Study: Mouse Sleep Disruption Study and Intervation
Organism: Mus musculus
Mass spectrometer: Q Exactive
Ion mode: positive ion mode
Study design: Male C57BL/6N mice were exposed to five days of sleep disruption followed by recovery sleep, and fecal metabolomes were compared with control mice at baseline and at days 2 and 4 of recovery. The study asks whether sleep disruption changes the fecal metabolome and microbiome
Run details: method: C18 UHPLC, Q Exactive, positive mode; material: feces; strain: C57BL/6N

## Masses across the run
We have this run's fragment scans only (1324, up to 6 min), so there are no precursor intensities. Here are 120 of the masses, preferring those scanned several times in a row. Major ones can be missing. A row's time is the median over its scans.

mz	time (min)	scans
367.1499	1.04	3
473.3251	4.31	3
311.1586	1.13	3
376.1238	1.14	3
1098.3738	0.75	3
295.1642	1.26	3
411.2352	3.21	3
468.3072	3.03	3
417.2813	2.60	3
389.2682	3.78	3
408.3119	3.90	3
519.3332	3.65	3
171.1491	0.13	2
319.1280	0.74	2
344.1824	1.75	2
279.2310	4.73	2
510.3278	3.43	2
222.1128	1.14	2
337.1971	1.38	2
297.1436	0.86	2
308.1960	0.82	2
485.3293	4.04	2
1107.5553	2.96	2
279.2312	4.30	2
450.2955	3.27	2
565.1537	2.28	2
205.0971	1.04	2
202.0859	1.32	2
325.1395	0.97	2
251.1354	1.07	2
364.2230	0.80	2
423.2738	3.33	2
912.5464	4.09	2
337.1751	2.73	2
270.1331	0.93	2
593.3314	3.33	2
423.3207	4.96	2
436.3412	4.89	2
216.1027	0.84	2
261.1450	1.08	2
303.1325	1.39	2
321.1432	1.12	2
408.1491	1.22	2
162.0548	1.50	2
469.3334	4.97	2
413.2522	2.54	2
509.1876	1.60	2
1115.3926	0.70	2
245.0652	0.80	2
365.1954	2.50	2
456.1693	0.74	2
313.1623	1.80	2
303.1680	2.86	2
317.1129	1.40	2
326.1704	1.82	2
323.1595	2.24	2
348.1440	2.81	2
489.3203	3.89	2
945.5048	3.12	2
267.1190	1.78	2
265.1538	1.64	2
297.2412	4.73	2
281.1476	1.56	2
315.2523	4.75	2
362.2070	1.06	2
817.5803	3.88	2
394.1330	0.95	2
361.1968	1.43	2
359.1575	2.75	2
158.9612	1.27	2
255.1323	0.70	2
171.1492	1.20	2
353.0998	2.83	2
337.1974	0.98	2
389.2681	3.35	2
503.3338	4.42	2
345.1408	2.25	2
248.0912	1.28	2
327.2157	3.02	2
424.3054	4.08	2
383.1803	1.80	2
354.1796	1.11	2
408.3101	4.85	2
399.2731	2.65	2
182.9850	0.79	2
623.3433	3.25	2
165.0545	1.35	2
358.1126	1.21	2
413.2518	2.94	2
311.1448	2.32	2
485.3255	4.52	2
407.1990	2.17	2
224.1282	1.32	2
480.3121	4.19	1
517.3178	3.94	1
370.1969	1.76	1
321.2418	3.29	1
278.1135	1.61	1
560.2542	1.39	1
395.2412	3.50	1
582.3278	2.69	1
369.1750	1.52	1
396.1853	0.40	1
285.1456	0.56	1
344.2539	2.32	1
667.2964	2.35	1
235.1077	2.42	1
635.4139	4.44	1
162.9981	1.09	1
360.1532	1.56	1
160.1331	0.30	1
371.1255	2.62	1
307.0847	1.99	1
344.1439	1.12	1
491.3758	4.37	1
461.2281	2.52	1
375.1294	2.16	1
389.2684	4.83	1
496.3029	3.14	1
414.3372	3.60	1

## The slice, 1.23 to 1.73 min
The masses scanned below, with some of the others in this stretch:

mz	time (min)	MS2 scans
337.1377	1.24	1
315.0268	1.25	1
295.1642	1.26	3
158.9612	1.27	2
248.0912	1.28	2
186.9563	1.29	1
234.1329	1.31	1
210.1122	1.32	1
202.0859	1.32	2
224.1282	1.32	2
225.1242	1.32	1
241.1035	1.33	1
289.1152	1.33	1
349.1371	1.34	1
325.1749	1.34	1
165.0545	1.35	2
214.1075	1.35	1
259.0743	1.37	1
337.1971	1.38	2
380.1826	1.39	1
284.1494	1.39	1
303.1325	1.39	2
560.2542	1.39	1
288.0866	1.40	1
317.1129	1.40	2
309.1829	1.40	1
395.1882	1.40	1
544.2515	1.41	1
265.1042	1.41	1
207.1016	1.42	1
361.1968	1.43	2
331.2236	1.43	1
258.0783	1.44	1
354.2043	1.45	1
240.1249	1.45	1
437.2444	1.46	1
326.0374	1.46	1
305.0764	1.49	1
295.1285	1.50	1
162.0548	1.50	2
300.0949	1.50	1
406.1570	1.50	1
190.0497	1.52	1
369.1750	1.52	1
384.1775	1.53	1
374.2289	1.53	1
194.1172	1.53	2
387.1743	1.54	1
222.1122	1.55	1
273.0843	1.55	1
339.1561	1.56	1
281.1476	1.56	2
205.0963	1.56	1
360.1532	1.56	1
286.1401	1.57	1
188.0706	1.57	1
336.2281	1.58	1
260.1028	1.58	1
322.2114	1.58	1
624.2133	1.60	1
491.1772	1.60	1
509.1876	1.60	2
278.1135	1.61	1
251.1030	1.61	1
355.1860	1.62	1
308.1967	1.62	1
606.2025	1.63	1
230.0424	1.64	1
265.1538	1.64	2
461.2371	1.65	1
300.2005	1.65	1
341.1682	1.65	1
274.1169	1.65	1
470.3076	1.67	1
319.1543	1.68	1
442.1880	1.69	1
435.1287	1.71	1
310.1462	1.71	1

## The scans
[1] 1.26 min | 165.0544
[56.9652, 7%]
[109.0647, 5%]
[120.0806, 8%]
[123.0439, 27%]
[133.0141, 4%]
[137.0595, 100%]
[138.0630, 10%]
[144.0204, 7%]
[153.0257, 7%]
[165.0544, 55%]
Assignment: Ion formula C9H9O3+; adduct and structure open. Estimated probability 1.00.
Peaks: m/z 109.0647 C7H9O+ loss of C2O2; m/z 123.0439 C7H7O2+ loss of C2H2O; m/z 137.0595 C8H9O2+ loss of CO; m/z 165.0544 precursor

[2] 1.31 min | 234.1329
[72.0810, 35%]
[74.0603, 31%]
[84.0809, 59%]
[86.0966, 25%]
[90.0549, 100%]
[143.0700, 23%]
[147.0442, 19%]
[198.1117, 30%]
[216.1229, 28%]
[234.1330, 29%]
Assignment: Likely formula C10H19NO5 ([M+H]+, ion C10H20NO5+). Estimated probability 0.96.
Candidates for C10H19NO5 [M+H]+, with the chance of each: 0.45 CC(O)C(C)(C)C(O)C(=O)NCCC(=O)O; 0.55 none of these
Peaks: m/z 72.0810 C4H10N+; m/z 74.0603 C3H8NO+; m/z 84.0809 C5H10N+; m/z 86.0966 C5H12N+; m/z 90.0549 C3H8NO2+; m/z 143.0700 C7H11O3+ loss of C3H9NO2; m/z 198.1117 C10H16NO3+ loss of 2 H2O; m/z 216.1229 C10H18NO4+ loss of H2O; m/z 234.1330 precursor

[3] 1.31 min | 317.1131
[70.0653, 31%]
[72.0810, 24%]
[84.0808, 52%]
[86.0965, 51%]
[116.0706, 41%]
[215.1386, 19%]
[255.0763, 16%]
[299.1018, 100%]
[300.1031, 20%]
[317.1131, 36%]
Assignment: C16H17N2O5+ fits the precursor's mass; [M+H]+ of C16H16N2O5. Structure not assigned.
Peaks: m/z 70.0653 C4H8N+; m/z 72.0810 C4H10N+; m/z 84.0808 C5H10N+; m/z 116.0706 C5H10NO2+; m/z 255.0763 C14H11N2O3+ loss of C2H6O2; m/z 299.1018 C16H15N2O4+ loss of H2O; m/z 317.1131 precursor

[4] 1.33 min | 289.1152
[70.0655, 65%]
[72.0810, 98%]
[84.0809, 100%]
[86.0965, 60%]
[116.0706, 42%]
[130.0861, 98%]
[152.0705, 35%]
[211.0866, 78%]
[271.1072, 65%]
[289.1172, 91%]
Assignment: Ion formula C15H17N2O4+; adduct and structure open. Estimated probability 0.99.
Peaks: m/z 70.0655 C4H8N+; m/z 72.0810 C4H10N+; m/z 84.0809 C5H10N+; m/z 86.0965 C5H12N+; m/z 116.0706 C5H10NO2+; m/z 130.0861 C6H12NO2+; m/z 152.0705 C8H10NO2+; m/z 211.0866 C13H11N2O+ loss of C2H6O3; m/z 271.1072 C15H15N2O3+ loss of H2O; m/z 289.1172 precursor

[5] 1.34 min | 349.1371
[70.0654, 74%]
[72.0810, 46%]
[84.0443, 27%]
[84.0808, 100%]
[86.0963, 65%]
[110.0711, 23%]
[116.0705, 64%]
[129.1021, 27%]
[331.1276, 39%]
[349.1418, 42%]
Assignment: Best ion formula, uncertain: C15H22N2NaO6+. This ion alone may not settle the call. Estimated probability 0.69.
Peaks: m/z 70.0654 C4H8N+; m/z 72.0810 C4H10N+; m/z 84.0443 C4H6NO+; m/z 84.0808 C5H10N+; m/z 86.0963 C5H12N+; m/z 116.0705 C5H10NO2+; m/z 129.1021 C6H13N2O+; m/z 331.1276 C15H20N2NaO5+ loss of H2O

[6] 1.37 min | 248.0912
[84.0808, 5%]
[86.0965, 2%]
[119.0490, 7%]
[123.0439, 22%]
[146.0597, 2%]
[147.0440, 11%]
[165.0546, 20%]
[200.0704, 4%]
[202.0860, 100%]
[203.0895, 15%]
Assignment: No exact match. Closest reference: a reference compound, O=C(O)C(Cc1ccc(O)cc1)Nc1ccc(O)cc1 ([M+H]+ 274.1074), shifted by -26.0157 (-C2H2). Formula C13H13NO4, [M+H]+. The scaffold is a hypothesis.
Peaks: m/z 119.0490 C8H7O+; m/z 123.0439 C7H7O2+; m/z 147.0440 C9H7O2+; m/z 165.0546 C9H9O3+ loss of C4H5NO; m/z 202.0860 C12H12NO2+ loss of CH2O2

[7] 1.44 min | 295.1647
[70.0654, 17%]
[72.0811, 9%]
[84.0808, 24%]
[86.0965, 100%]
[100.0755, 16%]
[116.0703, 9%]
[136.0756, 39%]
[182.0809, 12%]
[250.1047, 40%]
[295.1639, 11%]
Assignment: H-Leu-Tyr-OH, CC(C)CC(N)C(=O)NC(Cc1ccc(O)cc1)C(=O)O or a close isomer (C15H22N2O4, [M+H]+). Estimated probability 0.93. Class: Carboxylic acids and derivatives.
Candidates for C15H22N2O4 [M+H]+, with the chance of each: 0.44 H-Leu-Tyr-OH, CC(C)CC(N)C(=O)NC(Cc1ccc(O)cc1)C(=O)O; 0.07 Ile-Tyr, CCC(C)C(N)C(=O)NC(Cc1ccc(O)cc1)C(=O)O; 0.49 none of these
Peaks: m/z 70.0654 C4H8N+; m/z 72.0811 C4H10N+; m/z 84.0808 C5H10N+; m/z 86.0965 C5H12N+; m/z 100.0755 C5H10NO+; m/z 116.0703 C5H10NO2+; m/z 136.0756 C8H10NO+; m/z 182.0809 C9H12NO3+; m/z 295.1639 precursor

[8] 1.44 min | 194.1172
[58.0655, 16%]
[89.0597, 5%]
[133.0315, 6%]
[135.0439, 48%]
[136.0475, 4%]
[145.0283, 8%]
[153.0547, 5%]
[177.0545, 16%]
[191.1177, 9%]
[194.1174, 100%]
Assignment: Ion formula C11H16NO2+; adduct and structure open. Estimated probability 1.00.
Peaks: m/z 58.0655 C3H8N+; m/z 135.0439 C8H7O2+ loss of C3H9N; m/z 194.1174 precursor

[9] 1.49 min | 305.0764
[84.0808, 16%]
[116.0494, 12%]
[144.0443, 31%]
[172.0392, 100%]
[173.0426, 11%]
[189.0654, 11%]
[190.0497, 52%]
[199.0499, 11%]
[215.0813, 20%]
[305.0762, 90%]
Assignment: Likely formula C14H12N2O6 ([M+H]+, ion C14H13N2O6+). Estimated probability 0.99. Class: Carboxylic acids and derivatives.
Candidates for C14H12N2O6 [M+H]+, with the chance of each: 0.10 2-(2-oxo-1,2-dihydroquinoline-4-carboxamido)succinic acid, O=C(O)CC(NC(=O)c1cc(O)nc2ccccc12)C(=O)O; 0.90 none of these
Peaks: m/z 116.0494 C8H6N+; m/z 144.0443 C9H6NO+; m/z 172.0392 C10H6NO2+; m/z 189.0654 C10H9N2O2+; m/z 190.0497 C10H8NO3+; m/z 199.0499 C11H7N2O2+; m/z 215.0813 C12H11N2O2+ loss of C2H2O4; m/z 305.0762 precursor

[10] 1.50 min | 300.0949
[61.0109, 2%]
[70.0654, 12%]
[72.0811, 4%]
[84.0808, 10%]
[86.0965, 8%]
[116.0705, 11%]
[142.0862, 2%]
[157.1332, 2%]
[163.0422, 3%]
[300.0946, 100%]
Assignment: Ion formula C13H15N3NaO4+; adduct and structure open. This ion alone may not settle the call. Estimated probability 0.93.
Peaks: m/z 70.0654 C4H8N+; m/z 72.0811 C4H10N+; m/z 84.0808 C5H10N+; m/z 86.0965 C5H12N+; m/z 116.0705 C5H10NO2+; m/z 142.0862 C7H12NO2+; m/z 300.0946 precursor

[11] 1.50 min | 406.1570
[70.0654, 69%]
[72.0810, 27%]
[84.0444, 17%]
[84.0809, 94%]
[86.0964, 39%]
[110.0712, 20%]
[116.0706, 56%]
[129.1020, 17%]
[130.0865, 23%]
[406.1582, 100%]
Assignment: Best ion formula, uncertain: C17H25N3NaO7+. This ion alone may not settle the call. Estimated probability 0.66.
Peaks: m/z 70.0654 C4H8N+; m/z 72.0810 C4H10N+; m/z 84.0444 C4H6NO+; m/z 84.0809 C5H10N+; m/z 86.0964 C5H12N+; m/z 110.0712 C5H8N3+; m/z 116.0706 C5H10NO2+; m/z 129.1020 C6H13N2O+; m/z 130.0865 C6H12NO2+; m/z 406.1582 precursor

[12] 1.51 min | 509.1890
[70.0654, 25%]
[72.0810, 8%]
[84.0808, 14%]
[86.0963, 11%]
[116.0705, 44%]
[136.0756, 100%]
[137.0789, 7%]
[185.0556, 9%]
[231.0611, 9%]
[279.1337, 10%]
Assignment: Likely formula C22H28N4O10 ([M+H]+, ion C22H29N4O10+). Estimated probability 0.98.
Candidates for C22H28N4O10 [M+H]+, with the chance of each: 0.22 NC(CC(=O)O)C(=O)NC(CC(=O)O)C(=O)NC(Cc1ccc(O)cc1)C(=O)N1CCCC1C(=O)O (in silico); 0.78 none of these
Peaks: m/z 70.0654 C4H8N+; m/z 72.0810 C4H10N+; m/z 84.0808 C5H10N+; m/z 86.0963 C5H12N+; m/z 116.0705 C5H10NO2+; m/z 136.0756 C8H10NO+; m/z 185.0556 C7H9N2O4+; m/z 231.0611 C8H11N2O6+; m/z 279.1337 C14H19N2O4+

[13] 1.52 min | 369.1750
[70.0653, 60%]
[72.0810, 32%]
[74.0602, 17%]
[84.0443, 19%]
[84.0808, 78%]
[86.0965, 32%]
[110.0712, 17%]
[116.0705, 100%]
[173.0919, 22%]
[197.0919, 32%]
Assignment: Likely formula C16H24N4O6 ([M+H]+, ion C16H25N4O6+). Estimated probability 0.80.
Peaks: m/z 70.0653 C4H8N+; m/z 72.0810 C4H10N+; m/z 74.0602 C3H8NO+; m/z 84.0443 C4H6NO+; m/z 84.0808 C5H10N+; m/z 86.0965 C5H12N+; m/z 110.0712 C5H8N3+; m/z 116.0705 C5H10NO2+; m/z 173.0919 C7H13N2O3+; m/z 197.0919 C9H13N2O3+

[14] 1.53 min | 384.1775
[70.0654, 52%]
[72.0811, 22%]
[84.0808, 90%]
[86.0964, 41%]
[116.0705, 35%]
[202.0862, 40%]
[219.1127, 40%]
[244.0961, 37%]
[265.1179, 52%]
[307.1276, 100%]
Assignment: Best ion formula, uncertain: C17H26N3O7+. Estimated probability 0.79.
Peaks: m/z 70.0654 C4H8N+; m/z 72.0811 C4H10N+; m/z 84.0808 C5H10N+; m/z 86.0964 C5H12N+; m/z 116.0705 C5H10NO2+; m/z 202.0862 C12H12NO2+; m/z 219.1127 C12H15N2O2+; m/z 244.0961 C14H14NO3+; m/z 265.1179 C13H17N2O4+; m/z 307.1276 C15H19N2O5+ loss of C2H7NO2

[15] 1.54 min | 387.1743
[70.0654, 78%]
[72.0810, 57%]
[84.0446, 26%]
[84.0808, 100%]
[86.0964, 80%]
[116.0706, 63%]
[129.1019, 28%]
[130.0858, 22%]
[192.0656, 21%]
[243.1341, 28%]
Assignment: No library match. Ranked ion formulas (unconfirmed): C17H27N2O8+, score 0.33. By mass alone: 116.0706 C5H10NO2+, 86.0964 C5H12N+, 84.0808 C5H10N+, 84.0446 C4H6NO+, 72.0810 C4H10N+, 70.0654 C4H8N+.

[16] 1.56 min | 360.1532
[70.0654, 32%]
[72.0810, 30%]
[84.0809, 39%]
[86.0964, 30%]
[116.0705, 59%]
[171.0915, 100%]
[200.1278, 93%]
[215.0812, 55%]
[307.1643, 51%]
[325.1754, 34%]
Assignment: Likely formula C18H21N3O5 ([M+H]+, ion C18H22N3O5+). Estimated probability 0.87.
Candidates for C18H21N3O5 [M+H]+, with the chance of each: 0.10 CC(C)C(NC(=O)C1Cc2c([nH]c3ccccc23)C(C(=O)O)N1)C(=O)O (in silico); 0.90 none of these
Peaks: m/z 70.0654 C4H8N+; m/z 72.0810 C4H10N+; m/z 84.0809 C5H10N+; m/z 86.0964 C5H12N+; m/z 116.0705 C5H10NO2+; m/z 171.0915 C11H11N2+; m/z 200.1278 C10H18NO3+; m/z 215.0812 C12H11N2O2+

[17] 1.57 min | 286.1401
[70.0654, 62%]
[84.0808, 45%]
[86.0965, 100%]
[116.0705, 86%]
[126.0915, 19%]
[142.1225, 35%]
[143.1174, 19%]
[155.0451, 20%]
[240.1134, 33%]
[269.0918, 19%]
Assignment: Ion formula C12H20N3O5+; adduct and structure open. Estimated probability 0.92.
Peaks: m/z 70.0654 C4H8N+; m/z 84.0808 C5H10N+; m/z 86.0965 C5H12N+; m/z 116.0705 C5H10NO2+; m/z 126.0915 C7H12NO+; m/z 142.1225 C8H16NO+; m/z 143.1174 C7H15N2O+; m/z 155.0451 C6H7N2O3+

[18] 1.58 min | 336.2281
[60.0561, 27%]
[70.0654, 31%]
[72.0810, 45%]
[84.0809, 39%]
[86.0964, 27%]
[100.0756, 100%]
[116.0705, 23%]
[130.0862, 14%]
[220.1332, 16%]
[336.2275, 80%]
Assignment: Likely formula C18H29N3O3 ([M+H]+, ion C18H30N3O3+). Estimated probability 0.85.
Peaks: m/z 70.0654 C4H8N+; m/z 72.0810 C4H10N+; m/z 84.0809 C5H10N+; m/z 86.0964 C5H12N+; m/z 100.0756 C5H10NO+; m/z 116.0705 C5H10NO2+; m/z 130.0862 C6H12NO2+; m/z 220.1332 C13H18NO2+; m/z 336.2275 precursor

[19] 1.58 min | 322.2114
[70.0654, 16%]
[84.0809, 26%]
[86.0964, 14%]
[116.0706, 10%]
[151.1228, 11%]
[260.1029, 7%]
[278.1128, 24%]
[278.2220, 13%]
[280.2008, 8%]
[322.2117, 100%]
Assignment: Likely formula C17H27N3O3 ([M+H]+, ion C17H28N3O3+). Estimated probability 0.73.
Peaks: m/z 70.0654 C4H8N+; m/z 84.0809 C5H10N+; m/z 86.0964 C5H12N+; m/z 116.0706 C5H10NO2+; m/z 151.1228 C9H15N2+; m/z 278.2220 C16H28N3O+ loss of CO2; m/z 280.2008 C15H26N3O2+ loss of C2H2O; m/z 322.2117 precursor

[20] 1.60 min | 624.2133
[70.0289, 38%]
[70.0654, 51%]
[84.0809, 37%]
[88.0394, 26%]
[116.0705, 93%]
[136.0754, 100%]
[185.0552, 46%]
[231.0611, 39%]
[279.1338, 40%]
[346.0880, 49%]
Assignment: Likely formula C26H33N5O13 ([M+H]+, ion C26H34N5O13+). Estimated probability 0.97.
Peaks: m/z 70.0289 C3H4NO+; m/z 70.0654 C4H8N+; m/z 84.0809 C5H10N+; m/z 88.0394 C3H6NO2+; m/z 116.0705 C5H10NO2+; m/z 136.0754 C8H10NO+; m/z 185.0552 C7H9N2O4+; m/z 231.0611 C8H11N2O6+; m/z 279.1338 C14H19N2O4+; m/z 346.0880 C12H16N3O9+

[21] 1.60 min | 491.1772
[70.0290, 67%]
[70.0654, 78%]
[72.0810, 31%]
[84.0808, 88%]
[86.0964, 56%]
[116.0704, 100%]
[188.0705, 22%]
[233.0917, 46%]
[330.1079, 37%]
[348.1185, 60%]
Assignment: Likely formula C22H26N4O9 ([M+H]+, ion C22H27N4O9+). Estimated probability 0.75.
Peaks: m/z 70.0290 C3H4NO+; m/z 70.0654 C4H8N+; m/z 72.0810 C4H10N+; m/z 84.0808 C5H10N+; m/z 86.0964 C5H12N+; m/z 116.0704 C5H10NO2+; m/z 188.0705 C11H10NO2+; m/z 233.0917 C12H13N2O3+; m/z 330.1079 C16H16N3O5+; m/z 348.1185 C16H18N3O6+

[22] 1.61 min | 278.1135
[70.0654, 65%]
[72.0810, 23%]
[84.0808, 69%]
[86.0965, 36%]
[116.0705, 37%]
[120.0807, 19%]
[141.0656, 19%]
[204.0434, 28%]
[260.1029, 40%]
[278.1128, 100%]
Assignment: Ion formula C13H16N3O4+; adduct and structure open. Estimated probability 0.98.
Peaks: m/z 70.0654 C4H8N+; m/z 72.0810 C4H10N+; m/z 84.0808 C5H10N+; m/z 86.0965 C5H12N+; m/z 116.0705 C5H10NO2+; m/z 120.0807 C8H10N+; m/z 141.0656 C6H9N2O2+; m/z 260.1029 C13H14N3O3+ loss of H2O; m/z 278.1128 precursor

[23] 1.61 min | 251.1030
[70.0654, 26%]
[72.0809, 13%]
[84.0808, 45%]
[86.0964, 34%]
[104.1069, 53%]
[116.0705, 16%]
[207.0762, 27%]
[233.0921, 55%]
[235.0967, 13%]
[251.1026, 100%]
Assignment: Likely formula C12H14N2O4 ([M+H]+, ion C12H15N2O4+). Estimated probability 0.71.
Peaks: m/z 70.0654 C4H8N+; m/z 72.0809 C4H10N+; m/z 84.0808 C5H10N+; m/z 116.0705 C5H10NO2+; m/z 207.0762 C10H11N2O3+ loss of C2H4O; m/z 233.0921 C12H13N2O3+ loss of H2O; m/z 251.1026 precursor

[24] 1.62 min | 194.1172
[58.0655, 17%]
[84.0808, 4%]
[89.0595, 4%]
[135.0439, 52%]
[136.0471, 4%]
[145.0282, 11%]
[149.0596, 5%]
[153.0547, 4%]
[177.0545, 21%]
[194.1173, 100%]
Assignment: Best ion formula, uncertain: C11H16NO2+. Estimated probability 0.79.
Candidates for C11H16NO2 [M]+, with the chance of each: 0.16 (4-carboxyphenyl)methyl-trimethylazanium, C[N+](C)(C)Cc1ccc(C(=O)O)cc1; 0.84 none of these
Peaks: m/z 58.0655 C3H8N+; m/z 84.0808 C5H10N+; m/z 135.0439 C8H7O2+ loss of C3H9N; m/z 149.0596 C9H9O2+ loss of C2H7N; m/z 194.1173 precursor

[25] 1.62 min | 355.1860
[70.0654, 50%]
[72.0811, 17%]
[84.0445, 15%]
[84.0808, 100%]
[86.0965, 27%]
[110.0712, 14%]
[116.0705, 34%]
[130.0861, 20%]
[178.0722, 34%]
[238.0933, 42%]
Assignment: Best ion formula, uncertain: C17H27N2O6+. Estimated probability 0.67.
Peaks: m/z 70.0654 C4H8N+; m/z 72.0811 C4H10N+; m/z 84.0445 C4H6NO+; m/z 84.0808 C5H10N+; m/z 86.0965 C5H12N+; m/z 116.0705 C5H10NO2+; m/z 130.0861 C6H12NO2+; m/z 238.0933 C11H14N2O4+•

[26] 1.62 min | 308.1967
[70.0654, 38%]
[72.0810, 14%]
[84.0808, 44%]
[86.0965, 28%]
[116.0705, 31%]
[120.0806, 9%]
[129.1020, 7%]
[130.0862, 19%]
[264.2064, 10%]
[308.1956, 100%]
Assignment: Best ion formula, uncertain: C16H26N3O3+. This ion alone may not settle the call. Estimated probability 0.58.
Peaks: m/z 70.0654 C4H8N+; m/z 72.0810 C4H10N+; m/z 84.0808 C5H10N+; m/z 86.0965 C5H12N+; m/z 116.0705 C5H10NO2+; m/z 120.0806 C8H10N+; m/z 129.1020 C6H13N2O+; m/z 130.0862 C6H12NO2+; m/z 264.2064 C15H26N3O+ loss of CO2; m/z 308.1956 precursor

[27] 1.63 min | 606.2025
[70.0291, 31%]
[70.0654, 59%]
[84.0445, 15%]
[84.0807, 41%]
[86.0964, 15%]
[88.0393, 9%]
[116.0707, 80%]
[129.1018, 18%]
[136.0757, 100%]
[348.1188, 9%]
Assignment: Appears at about the same time as scan 20, and the two masses fit one molecule, C26H33N5O13, as [M+H]+ there and [M+H-H2O]+ here. That would make the ion C26H32N5O12+.
Peaks: m/z 70.0291 C3H4NO+; m/z 70.0654 C4H8N+; m/z 84.0445 C4H6NO+; m/z 84.0807 C5H10N+; m/z 86.0964 C5H12N+; m/z 88.0393 C3H6NO2+; m/z 116.0707 C5H10NO2+; m/z 129.1018 C6H13N2O+; m/z 136.0757 C8H10NO+; m/z 348.1188 C16H18N3O6+

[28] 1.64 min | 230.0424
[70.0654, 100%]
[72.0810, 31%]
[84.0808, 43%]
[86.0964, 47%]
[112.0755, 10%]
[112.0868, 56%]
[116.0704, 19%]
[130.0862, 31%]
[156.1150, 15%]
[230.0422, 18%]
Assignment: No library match. Formula: undetermined. By mass alone: 116.0704 C5H10NO2+, 72.0810 C4H10N+, 70.0654 C4H8N+.

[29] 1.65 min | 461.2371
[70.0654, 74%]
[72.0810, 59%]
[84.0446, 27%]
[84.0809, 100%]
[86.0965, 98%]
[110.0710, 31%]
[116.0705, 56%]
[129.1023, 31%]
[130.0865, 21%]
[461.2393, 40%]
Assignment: Best ion formula, uncertain: C21H34N4NaO6+. This ion alone may not settle the call. Estimated probability 0.85.
Peaks: m/z 70.0654 C4H8N+; m/z 72.0810 C4H10N+; m/z 84.0446 C4H6NO+; m/z 84.0809 C5H10N+; m/z 86.0965 C5H12N+; m/z 110.0710 C5H8N3+; m/z 116.0705 C5H10NO2+; m/z 129.1023 C6H13N2O+; m/z 130.0865 C6H12NO2+; m/z 461.2393 precursor

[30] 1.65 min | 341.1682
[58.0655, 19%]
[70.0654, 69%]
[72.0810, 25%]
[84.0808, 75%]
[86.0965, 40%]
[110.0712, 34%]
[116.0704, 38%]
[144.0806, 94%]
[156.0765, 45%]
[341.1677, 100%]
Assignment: Ion formula C16H25N2O6+; adduct and structure open. Estimated probability 0.93.
Candidates for C16H24N2O6 [M+H]+, with the chance of each: 0.11 Miridesap, O=C(O)C1CCCN1C(=O)CCCCC(=O)N1CCCC1C(=O)O; 0.89 none of these
Peaks: m/z 58.0655 C3H8N+; m/z 70.0654 C4H8N+; m/z 72.0810 C4H10N+; m/z 84.0808 C5H10N+; m/z 86.0965 C5H12N+; m/z 116.0704 C5H10NO2+; m/z 144.0806 C10H10N+; m/z 341.1677 precursor

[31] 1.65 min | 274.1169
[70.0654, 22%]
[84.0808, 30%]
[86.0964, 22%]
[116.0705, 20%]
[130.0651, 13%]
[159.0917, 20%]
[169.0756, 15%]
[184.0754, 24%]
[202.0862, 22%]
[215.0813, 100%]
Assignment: Likely formula C14H15N3O3 ([M+H]+, ion C14H16N3O3+). Estimated probability 0.74.
Candidates for C14H15N3O3 [M+H]+, with the chance of each: 0.12 NC(=O)CC1NC(C(=O)O)Cc2c1[nH]c1ccccc21 (in silico); 0.88 none of these
Peaks: m/z 70.0654 C4H8N+; m/z 84.0808 C5H10N+; m/z 116.0705 C5H10NO2+; m/z 130.0651 C9H8N+; m/z 159.0917 C10H11N2+; m/z 169.0756 C11H9N2+; m/z 184.0754 C12H10NO+ loss of C2H6N2O2; m/z 202.0862 C12H12NO2+ loss of C2H4N2O; m/z 215.0813 C12H11N2O2+ loss of C2H5NO

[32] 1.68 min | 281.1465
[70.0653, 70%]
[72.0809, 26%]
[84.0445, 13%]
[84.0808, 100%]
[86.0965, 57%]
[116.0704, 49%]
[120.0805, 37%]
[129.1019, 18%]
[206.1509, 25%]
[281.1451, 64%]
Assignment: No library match. Formula: undetermined. By mass alone: 116.0704 C5H10NO2+, 86.0965 C5H12N+, 84.0808 C5H10N+, 84.0445 C4H6NO+, 72.0809 C4H10N+, 70.0653 C4H8N+.

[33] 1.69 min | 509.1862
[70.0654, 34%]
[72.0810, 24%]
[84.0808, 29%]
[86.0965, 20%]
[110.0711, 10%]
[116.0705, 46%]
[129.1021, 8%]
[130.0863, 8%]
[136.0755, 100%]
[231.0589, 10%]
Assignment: Likely formula C22H28N4O10 ([M+H]+, ion C22H29N4O10+). Estimated probability 0.94.
Candidates for C22H28N4O10 [M+H]+, with the chance of each: 0.19 NC(CC(=O)O)C(=O)NC(CC(=O)O)C(=O)NC(Cc1ccc(O)cc1)C(=O)N1CCCC1C(=O)O (in silico); 0.81 none of these
Peaks: m/z 70.0654 C4H8N+; m/z 72.0810 C4H10N+; m/z 84.0808 C5H10N+; m/z 86.0965 C5H12N+; m/z 110.0711 C5H8N3+; m/z 116.0705 C5H10NO2+; m/z 129.1021 C6H13N2O+; m/z 130.0863 C6H12NO2+; m/z 136.0755 C8H10NO+

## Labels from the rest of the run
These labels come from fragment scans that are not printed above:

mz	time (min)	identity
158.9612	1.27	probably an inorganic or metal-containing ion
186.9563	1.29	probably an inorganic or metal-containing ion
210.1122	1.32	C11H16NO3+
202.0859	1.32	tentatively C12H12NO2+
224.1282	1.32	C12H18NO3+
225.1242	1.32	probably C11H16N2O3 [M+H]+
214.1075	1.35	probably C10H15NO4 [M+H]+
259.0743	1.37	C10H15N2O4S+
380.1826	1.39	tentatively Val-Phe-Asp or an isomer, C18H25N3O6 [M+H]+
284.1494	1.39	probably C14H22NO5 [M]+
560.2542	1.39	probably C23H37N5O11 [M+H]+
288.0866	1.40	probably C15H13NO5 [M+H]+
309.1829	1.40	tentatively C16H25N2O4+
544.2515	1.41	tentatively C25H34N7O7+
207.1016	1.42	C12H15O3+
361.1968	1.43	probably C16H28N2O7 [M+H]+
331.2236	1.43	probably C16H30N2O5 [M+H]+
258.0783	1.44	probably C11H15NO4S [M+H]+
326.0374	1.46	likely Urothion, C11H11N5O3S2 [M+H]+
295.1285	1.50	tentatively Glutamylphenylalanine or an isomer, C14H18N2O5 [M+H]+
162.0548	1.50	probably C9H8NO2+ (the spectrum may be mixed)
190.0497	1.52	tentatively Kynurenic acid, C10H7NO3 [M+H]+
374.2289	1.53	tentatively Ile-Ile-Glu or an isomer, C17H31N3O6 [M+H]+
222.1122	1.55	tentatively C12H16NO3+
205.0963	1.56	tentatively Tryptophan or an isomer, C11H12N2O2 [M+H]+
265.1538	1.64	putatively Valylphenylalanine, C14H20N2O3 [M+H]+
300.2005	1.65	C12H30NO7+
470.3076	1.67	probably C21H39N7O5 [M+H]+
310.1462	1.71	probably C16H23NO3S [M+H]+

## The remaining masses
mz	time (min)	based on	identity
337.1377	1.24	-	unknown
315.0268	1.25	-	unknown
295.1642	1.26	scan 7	H-Leu-Tyr-OH or an isomer, C15H22N2O4 [M+H]+
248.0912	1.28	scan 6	probably C13H13NO4 [M+H]+
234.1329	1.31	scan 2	probably C10H19NO5 [M+H]+
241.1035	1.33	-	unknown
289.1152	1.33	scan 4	C15H17N2O4+
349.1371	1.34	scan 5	tentatively C15H22N2NaO6+
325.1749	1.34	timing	probably [M+H-2H2O]+ of the molecule that gives 361.1968 (C16H28N2O7)
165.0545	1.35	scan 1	C9H9O3+
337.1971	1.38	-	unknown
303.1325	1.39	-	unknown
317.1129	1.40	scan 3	probably C16H16N2O5 [M+H]+
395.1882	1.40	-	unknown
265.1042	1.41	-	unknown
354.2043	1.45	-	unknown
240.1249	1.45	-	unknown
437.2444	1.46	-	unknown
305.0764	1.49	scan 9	probably C14H12N2O6 [M+H]+
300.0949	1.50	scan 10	probably C13H15N3NaO4+
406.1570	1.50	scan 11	tentatively C17H25N3NaO7+
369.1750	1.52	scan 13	probably C16H24N4O6 [M+H]+
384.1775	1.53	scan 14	tentatively C17H26N3O7+
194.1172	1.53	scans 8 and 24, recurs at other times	C11H16NO2+ (perhaps background, or a peak's tail)
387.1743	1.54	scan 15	unknown
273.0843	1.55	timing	probably [M+Na]+ of the molecule that gives 251.1030 (C12H14N2O4)
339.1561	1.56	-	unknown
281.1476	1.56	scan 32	unknown
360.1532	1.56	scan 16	probably C18H21N3O5 [M+H]+
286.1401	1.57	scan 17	C12H20N3O5+
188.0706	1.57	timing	probably [M+H-NH3]+ of the molecule that gives 205.0963 (tentatively Tryptophan or an isomer)
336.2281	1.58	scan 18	probably C18H29N3O3 [M+H]+
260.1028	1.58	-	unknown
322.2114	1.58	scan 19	probably C17H27N3O3 [M+H]+
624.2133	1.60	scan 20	probably C26H33N5O13 [M+H]+
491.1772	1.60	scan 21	probably C22H26N4O9 [M+H]+
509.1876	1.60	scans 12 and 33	probably C22H28N4O10 [M+H]+
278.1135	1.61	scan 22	C13H16N3O4+
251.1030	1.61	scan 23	probably C12H14N2O4 [M+H]+
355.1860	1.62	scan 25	tentatively C17H27N2O6+
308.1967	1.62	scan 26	tentatively C16H26N3O3+
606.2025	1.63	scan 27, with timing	probably [M+H-H2O]+ of the molecule that gives 624.2133 (C26H33N5O13)
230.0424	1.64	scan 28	unknown
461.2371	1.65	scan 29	tentatively C21H34N4NaO6+
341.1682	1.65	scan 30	C16H25N2O6+
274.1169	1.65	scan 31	probably C14H15N3O3 [M+H]+
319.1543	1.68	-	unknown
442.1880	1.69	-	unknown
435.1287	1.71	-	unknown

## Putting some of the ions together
- At 1.43 min, 2 masses probably come from one molecule, C16H28N2O7: 361.1968 [M+H]+ and 325.1749 [M+H-2H2O]+.
- At 1.56 min, 2 masses probably come from one molecule, tentatively Tryptophan or an isomer (C11H12N2O2): 205.0963 [M+H]+ and 188.0706 [M+H-NH3]+.
- At 1.60 min, 2 masses probably come from one molecule, C26H33N5O13: 624.2133 [M+H]+ and 606.2025 [M+H-H2O]+.
- At 1.61 min, 2 masses probably come from one molecule, C12H14N2O4: 251.1030 [M+H]+ and 273.0843 [M+Na]+.